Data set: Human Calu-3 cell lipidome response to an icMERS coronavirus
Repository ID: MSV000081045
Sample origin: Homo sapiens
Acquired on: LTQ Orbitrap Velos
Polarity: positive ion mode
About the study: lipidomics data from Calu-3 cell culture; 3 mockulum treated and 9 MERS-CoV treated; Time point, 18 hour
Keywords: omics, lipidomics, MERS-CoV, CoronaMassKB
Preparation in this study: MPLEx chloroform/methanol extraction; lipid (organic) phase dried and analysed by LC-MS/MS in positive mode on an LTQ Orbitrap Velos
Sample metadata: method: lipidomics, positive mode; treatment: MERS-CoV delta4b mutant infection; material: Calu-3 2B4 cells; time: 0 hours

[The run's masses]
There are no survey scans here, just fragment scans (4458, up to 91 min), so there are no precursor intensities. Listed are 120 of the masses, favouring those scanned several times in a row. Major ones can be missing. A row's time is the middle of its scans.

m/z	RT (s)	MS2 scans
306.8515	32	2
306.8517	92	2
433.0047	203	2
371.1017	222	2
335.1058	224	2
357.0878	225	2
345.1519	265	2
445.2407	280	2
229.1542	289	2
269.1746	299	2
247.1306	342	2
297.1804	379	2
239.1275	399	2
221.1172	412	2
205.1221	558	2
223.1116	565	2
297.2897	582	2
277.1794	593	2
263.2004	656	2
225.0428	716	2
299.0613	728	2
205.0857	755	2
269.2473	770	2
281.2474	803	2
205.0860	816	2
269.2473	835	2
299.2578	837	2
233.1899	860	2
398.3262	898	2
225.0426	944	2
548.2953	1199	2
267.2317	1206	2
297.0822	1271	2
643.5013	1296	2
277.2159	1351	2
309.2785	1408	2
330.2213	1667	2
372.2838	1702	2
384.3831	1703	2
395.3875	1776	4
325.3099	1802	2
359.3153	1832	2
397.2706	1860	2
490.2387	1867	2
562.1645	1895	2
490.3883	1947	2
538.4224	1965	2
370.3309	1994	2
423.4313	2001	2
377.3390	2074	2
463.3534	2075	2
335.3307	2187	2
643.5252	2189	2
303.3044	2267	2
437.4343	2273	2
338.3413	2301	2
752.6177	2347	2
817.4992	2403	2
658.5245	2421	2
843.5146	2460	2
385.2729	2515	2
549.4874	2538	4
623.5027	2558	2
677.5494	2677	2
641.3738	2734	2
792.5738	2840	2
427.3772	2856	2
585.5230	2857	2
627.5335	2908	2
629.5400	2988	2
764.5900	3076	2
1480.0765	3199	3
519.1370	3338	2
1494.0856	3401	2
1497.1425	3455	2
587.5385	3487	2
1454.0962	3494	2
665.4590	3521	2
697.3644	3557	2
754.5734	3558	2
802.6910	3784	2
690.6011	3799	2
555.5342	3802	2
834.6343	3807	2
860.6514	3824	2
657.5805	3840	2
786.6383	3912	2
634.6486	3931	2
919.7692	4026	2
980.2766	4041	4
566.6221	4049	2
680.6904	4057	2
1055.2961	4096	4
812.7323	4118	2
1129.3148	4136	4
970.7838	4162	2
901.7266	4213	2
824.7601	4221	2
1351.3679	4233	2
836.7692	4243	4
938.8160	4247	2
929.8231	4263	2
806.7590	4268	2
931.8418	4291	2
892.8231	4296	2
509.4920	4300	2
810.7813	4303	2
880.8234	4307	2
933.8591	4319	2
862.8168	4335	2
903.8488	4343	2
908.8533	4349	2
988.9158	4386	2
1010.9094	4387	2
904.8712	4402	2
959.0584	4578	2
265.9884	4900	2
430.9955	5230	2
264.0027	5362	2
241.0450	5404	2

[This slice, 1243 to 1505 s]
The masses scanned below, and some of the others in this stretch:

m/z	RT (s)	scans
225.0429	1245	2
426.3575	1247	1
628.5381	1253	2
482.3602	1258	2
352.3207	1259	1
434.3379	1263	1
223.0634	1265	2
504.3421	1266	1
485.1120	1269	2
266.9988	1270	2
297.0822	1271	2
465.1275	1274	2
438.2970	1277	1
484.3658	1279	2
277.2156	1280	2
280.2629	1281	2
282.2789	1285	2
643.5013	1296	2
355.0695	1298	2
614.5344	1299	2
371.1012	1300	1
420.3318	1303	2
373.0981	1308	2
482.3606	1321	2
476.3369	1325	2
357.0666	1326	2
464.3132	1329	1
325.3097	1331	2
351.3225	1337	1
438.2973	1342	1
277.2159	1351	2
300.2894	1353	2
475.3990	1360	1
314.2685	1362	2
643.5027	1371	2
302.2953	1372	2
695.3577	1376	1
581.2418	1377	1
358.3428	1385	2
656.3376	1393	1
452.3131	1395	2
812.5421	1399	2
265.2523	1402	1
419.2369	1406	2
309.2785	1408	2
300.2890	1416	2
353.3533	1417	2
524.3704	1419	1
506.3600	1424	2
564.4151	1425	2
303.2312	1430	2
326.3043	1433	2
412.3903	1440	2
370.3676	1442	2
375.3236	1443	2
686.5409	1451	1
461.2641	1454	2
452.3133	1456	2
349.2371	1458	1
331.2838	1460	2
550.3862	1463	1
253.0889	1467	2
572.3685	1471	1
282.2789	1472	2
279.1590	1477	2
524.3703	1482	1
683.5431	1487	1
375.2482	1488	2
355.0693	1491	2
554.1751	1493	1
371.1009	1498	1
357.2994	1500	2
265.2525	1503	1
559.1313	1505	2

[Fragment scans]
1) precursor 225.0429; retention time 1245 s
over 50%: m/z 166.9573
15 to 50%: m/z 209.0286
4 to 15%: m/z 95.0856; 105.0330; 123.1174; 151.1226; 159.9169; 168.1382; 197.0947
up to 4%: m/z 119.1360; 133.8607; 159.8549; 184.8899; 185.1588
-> No annotation.

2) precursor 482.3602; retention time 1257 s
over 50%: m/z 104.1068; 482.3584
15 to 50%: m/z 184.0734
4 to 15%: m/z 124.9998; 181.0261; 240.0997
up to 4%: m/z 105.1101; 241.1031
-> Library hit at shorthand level: LPC O-16:0 | C24H52NO6P | [M+H]+. Belongs to ether lysophosphatidylcholine.
Assigned peaks: 482.3584 C24H53NO6P+ precursor; 240.0997 C8H19NO5P+; 184.0734 C5H15NO4P+; 181.0261 C5H10O5P+; 124.9998 C2H6O4P+; 104.1068 C5H14NO+

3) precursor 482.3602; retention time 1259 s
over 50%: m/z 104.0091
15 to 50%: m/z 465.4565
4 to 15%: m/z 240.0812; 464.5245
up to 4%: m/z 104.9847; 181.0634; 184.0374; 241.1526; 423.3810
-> The ion is C24H53NO6P+. This scan alone may not settle the call.

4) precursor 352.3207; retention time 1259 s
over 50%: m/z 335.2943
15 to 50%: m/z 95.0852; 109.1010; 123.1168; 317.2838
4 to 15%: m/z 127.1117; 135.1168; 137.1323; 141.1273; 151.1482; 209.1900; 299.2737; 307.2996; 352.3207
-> The ion is C22H42NO2+. Confidence 0.99.
Assigned peaks: 352.3207 C22H42NO2+ precursor; 335.2943 C22H39O2+; 317.2838 C22H37O+; 307.2996 C21H39O+; 299.2737 C22H35+; 209.1900 C14H25O+; 151.1482 C11H19+; 141.1273 C9H17O+; 137.1323 C10H17+; 135.1168 C10H15+; 127.1117 C8H15O+; 123.1168 C9H15+; 109.1010 C8H13+; 95.0852 C7H11+

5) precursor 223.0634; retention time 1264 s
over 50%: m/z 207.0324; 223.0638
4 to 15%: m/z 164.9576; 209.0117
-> Reads as siloxane background ion. Confidence 0.95.

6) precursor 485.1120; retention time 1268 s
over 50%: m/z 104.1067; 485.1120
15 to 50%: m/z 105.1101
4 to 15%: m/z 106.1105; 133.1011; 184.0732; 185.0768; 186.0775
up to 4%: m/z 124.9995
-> Small ions: 133.1011 C10H13+, 104.1067 C5H14NO+.

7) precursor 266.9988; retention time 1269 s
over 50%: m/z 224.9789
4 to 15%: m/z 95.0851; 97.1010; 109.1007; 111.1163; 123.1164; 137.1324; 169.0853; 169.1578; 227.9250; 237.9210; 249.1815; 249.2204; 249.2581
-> Unknown.

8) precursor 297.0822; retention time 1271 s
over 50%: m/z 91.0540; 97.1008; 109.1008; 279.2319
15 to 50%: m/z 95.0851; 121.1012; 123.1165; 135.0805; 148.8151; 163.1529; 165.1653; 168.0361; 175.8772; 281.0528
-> Small ions: 95.0851 C7H11+, 91.0540 C7H7+.

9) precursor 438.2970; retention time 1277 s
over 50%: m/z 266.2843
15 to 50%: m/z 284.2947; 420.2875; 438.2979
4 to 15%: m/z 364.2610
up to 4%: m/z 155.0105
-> Lipid LPE O-16:1 (C21H44NO6P, [M+H]+), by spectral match. Belongs to ether lysophosphatidylethanolamine.
Assigned peaks: 438.2979 C21H45NO6P+ precursor; 420.2875 C21H43NO5P+; 364.2610 C18H39NO4P+; 284.2947 C18H38NO+; 266.2843 C18H36N+; 155.0105 C3H8O5P+

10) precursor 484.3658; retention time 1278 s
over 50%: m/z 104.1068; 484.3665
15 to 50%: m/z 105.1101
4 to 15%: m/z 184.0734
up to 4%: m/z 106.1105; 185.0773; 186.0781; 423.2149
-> Probably LPC O-16:0, C24H52NO6P, as [M+H]+. The selected precursor is its M+2 isotope peak. Confidence 0.82.

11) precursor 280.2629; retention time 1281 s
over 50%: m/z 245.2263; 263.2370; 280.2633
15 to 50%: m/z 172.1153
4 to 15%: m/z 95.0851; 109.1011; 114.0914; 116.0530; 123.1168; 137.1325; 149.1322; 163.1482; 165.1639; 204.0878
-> A weak lead: FA 18:2 amide, C18H33NO, [M+H]+. Confidence 0.62.
Assigned peaks: 280.2633 C18H34NO+ precursor; 263.2370 C18H31O+; 245.2263 C18H29+; 165.1639 C12H21+; 163.1482 C12H19+; 149.1322 C11H17+; 137.1325 C10H17+; 123.1168 C9H15+; 114.0914 C6H12NO+; 109.1011 C8H13+; 95.0851 C7H11+

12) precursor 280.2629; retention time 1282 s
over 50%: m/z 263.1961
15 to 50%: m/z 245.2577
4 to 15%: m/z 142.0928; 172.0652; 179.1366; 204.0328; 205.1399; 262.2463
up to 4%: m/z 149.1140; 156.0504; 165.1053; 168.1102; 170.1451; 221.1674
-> The ion is C18H34NO+. This scan alone may not settle the call. Much of the strong signal is not assigned to this ion.

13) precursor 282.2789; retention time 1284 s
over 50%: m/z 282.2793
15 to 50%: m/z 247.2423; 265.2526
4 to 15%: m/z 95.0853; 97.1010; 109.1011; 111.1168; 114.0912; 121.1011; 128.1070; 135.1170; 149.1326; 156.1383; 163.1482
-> A weak lead: FA 18:1 amide, C18H35NO, [M+H]+. Confidence 0.61.
Assigned peaks: 282.2793 C18H36NO+ precursor; 265.2526 C18H33O+; 247.2423 C18H31+; 156.1383 C9H18NO+; 149.1326 C11H17+; 135.1170 C10H15+; 128.1070 C7H14NO+; 121.1011 C9H13+; 114.0912 C6H12NO+; 111.1168 C8H15+; 109.1011 C8H13+; 97.1010 C7H13+; 95.0853 C7H11+

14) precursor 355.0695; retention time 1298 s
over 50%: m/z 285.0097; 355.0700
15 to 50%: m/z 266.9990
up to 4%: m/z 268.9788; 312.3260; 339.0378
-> Reads as siloxane background ion. Confidence 0.95.

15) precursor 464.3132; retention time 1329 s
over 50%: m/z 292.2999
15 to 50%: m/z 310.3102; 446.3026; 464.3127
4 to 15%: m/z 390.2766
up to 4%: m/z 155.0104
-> [M+H]+ of LPE O-18:2, C23H46NO6P. Confidence 0.95.
Assigned peaks: 464.3127 C23H47NO6P+ precursor; 446.3026 C23H45NO5P+; 390.2766 C20H41NO4P+; 310.3102 C20H40NO+; 292.2999 C20H38N+

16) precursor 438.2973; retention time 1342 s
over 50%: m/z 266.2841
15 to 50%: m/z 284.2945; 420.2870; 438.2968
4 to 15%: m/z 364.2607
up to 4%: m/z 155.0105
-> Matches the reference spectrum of LPE O-16:1: C21H44NO6P, ion [M+H]+. The chain is known only by its carbons and double bonds. Belongs to ether lysophosphatidylethanolamine.
Assigned peaks: 438.2968 C21H45NO6P+ precursor; 420.2870 C21H43NO5P+; 364.2607 C18H39NO4P+; 284.2945 C18H38NO+; 266.2841 C18H36N+; 155.0105 C3H8O5P+

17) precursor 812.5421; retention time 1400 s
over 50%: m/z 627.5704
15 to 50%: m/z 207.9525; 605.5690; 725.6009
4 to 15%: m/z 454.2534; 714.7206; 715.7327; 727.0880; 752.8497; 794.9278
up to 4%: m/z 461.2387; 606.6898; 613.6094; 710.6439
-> Tentative composition C44H79NO10P+.

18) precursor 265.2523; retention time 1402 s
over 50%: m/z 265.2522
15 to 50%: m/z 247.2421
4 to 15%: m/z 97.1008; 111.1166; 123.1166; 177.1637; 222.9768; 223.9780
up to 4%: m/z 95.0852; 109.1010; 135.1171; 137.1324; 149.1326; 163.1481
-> The ion is C18H33O+. Confidence 1.00. Class: Fatty Acyls.
Assigned peaks: 265.2522 C18H33O+ precursor; 247.2421 C18H31+; 177.1637 C13H21+; 163.1481 C12H19+; 149.1326 C11H17+; 137.1324 C10H17+; 135.1171 C10H15+; 123.1166 C9H15+; 111.1166 C8H15+; 109.1010 C8H13+; 97.1008 C7H13+; 95.0852 C7H11+

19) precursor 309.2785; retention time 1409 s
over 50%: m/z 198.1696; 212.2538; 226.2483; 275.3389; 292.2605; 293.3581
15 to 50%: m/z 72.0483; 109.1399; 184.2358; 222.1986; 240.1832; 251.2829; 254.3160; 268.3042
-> Tentative composition C20H37O2+. Much of the strong signal is not assigned to this ion.

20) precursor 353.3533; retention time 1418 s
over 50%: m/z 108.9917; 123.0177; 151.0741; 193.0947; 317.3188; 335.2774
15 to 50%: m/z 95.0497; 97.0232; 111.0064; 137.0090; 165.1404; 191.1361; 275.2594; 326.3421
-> Losses from the precursor: HCN to 326.3421. Small ions: 95.0497 C6H7O+.

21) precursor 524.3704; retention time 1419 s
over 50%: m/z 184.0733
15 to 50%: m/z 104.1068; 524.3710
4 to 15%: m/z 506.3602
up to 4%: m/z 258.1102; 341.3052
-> Lipid: LPC 18:0 (C26H54NO7P, [M+H]+).
Assigned peaks: 524.3710 C26H55NO7P+ precursor; 506.3602 C26H53NO6P+; 184.0733 C5H15NO4P+; 104.1068 C5H14NO+

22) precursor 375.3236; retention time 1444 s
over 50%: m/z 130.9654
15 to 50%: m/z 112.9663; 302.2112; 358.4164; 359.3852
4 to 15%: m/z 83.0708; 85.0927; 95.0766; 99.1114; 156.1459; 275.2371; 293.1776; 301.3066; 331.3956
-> Tentative composition C23H44NaO2+. This ion alone may not settle the call. Much of the strong signal is not assigned to this ion.

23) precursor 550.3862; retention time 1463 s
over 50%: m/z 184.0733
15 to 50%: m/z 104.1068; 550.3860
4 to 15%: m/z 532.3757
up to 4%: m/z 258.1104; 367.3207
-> Level 3: LPC 20:1 | C28H56NO7P | [M+H]+.
Assigned peaks: 550.3860 C28H57NO7P+ precursor; 532.3757 C28H55NO6P+; 184.0733 C5H15NO4P+; 104.1068 C5H14NO+

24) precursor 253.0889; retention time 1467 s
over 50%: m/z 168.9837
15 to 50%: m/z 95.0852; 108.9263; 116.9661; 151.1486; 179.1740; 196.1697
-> Small ions: 95.0852 C7H11+.

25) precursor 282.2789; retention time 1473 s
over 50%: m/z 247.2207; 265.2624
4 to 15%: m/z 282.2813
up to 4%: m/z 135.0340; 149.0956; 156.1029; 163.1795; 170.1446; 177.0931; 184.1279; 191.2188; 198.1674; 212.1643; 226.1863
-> The ion is C18H36NO+. This scan alone may not settle the call. Much of the strong signal is not assigned to this ion.

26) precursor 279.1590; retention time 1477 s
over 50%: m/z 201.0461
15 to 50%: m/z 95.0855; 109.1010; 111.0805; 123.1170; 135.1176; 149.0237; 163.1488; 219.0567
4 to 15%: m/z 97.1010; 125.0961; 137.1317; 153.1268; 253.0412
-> Tentative composition C16H23O4+. Confidence 0.79. Class: Benzene and substituted derivatives.
Assigned peaks: 163.1488 C12H19+; 153.1268 C10H17O+; 149.0237 C8H5O3+; 137.1317 C10H17+; 135.1176 C10H15+; 125.0961 C8H13O+; 123.1170 C9H15+; 111.0805 C7H11O+; 109.1010 C8H13+; 97.1010 C7H13+; 95.0855 C7H11+

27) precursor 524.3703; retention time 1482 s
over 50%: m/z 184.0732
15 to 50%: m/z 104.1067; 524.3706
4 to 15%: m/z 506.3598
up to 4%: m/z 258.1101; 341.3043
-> Lipid: LPC 18:0 (C26H54NO7P, [M+H]+). The spectrum gives chain length, not branching or attachment site.
Assigned peaks: 524.3706 C26H55NO7P+ precursor; 506.3598 C26H53NO6P+; 184.0732 C5H15NO4P+; 104.1067 C5H14NO+

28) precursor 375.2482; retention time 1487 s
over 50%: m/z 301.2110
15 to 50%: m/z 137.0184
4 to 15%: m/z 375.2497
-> Tentative formulas, best first: C18H35N2O6+ 0.11.

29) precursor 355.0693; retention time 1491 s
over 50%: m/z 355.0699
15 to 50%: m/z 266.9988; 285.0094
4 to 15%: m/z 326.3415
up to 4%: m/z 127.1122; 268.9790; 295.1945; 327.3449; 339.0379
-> Reads as siloxane background ion. Confidence 0.95.

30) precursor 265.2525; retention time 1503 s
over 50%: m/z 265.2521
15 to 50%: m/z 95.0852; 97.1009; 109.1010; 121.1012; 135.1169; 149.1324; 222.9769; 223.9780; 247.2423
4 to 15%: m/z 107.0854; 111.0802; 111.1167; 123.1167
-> The ion is C18H33O+. Confidence 1.00. Class: Fatty Acyls.
Assigned peaks: 265.2521 C18H33O+ precursor; 247.2423 C18H31+; 149.1324 C11H17+; 135.1169 C10H15+; 123.1167 C9H15+; 121.1012 C9H13+; 111.1167 C8H15+; 111.0802 C7H11O+; 109.1010 C8H13+; 107.0854 C8H11+; 97.1009 C7H13+; 95.0852 C7H11+

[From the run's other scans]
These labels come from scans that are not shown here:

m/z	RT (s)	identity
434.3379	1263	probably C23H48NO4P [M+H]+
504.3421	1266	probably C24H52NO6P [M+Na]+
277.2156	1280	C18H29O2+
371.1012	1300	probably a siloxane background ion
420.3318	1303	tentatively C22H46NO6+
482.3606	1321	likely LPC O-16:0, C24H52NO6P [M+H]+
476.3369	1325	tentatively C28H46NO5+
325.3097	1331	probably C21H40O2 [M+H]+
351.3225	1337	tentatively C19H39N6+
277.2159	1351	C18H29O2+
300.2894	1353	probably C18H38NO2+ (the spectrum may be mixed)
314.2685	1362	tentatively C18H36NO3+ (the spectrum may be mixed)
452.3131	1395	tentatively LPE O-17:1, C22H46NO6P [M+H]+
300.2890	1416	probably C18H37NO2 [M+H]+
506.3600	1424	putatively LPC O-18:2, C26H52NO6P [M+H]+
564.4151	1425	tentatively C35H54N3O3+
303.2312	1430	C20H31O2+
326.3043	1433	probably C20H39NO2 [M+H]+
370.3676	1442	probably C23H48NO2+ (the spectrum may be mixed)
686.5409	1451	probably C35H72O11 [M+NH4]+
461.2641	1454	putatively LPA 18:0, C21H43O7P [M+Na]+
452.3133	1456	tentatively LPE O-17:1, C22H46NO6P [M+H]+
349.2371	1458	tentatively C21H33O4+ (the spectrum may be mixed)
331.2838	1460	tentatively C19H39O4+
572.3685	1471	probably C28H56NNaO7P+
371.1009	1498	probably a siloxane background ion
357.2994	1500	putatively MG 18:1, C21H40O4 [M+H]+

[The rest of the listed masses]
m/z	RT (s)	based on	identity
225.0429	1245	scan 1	unknown
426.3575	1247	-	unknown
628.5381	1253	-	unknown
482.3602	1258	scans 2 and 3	putatively LPC O-16:0, C24H52NO6P [M+H]+
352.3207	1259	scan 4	C22H42NO2+
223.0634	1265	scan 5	probably a siloxane background ion
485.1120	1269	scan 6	unknown
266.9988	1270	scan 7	unknown
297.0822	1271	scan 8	unknown
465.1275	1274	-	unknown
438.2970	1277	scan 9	putatively LPE O-16:1, C21H44NO6P [M+H]+
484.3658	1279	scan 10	perhaps an isotope peak of C24H53NO6P+
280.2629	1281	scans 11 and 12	tentatively FA 18:2 amide, C18H33NO [M+H]+
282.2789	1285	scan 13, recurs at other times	tentatively FA 18:1 amide, C18H35NO [M+H]+, usually a lab contaminant (perhaps background, or a peak's tail)
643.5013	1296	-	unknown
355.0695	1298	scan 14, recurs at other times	probably a siloxane background ion (perhaps background, or a peak's tail)
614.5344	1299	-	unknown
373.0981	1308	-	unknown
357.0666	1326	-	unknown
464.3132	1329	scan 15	LPE O-18:2, C23H46NO6P [M+H]+
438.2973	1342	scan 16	putatively LPE O-16:1, C21H44NO6P [M+H]+
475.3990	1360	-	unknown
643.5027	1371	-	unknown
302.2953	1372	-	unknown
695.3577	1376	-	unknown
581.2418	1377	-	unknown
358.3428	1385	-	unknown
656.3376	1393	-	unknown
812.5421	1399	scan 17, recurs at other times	tentatively C44H79NO10P+ (perhaps background, or a peak's tail)
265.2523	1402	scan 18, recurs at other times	C18H33O+ (perhaps background, or a peak's tail)
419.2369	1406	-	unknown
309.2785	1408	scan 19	tentatively C20H37O2+ (the spectrum may be mixed)
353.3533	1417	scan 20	unknown
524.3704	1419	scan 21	LPC 18:0, C26H54NO7P [M+H]+
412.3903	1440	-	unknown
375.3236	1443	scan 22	tentatively C23H44NaO2+ (the spectrum may be mixed)
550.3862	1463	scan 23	LPC 20:1, C28H56NO7P [M+H]+
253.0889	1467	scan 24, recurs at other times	unknown (perhaps background, or a peak's tail)
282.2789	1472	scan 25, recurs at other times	probably C18H36NO+ (the spectrum may be mixed) (perhaps background, or a peak's tail)
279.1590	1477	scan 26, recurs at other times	tentatively C16H23O4+ (perhaps background, or a peak's tail)
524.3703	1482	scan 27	LPC 18:0, C26H54NO7P [M+H]+
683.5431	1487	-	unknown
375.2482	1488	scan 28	unknown
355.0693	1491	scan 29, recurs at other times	probably a siloxane background ion (perhaps background, or a peak's tail)
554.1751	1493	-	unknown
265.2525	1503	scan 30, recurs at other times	C18H33O+ (perhaps background, or a peak's tail)
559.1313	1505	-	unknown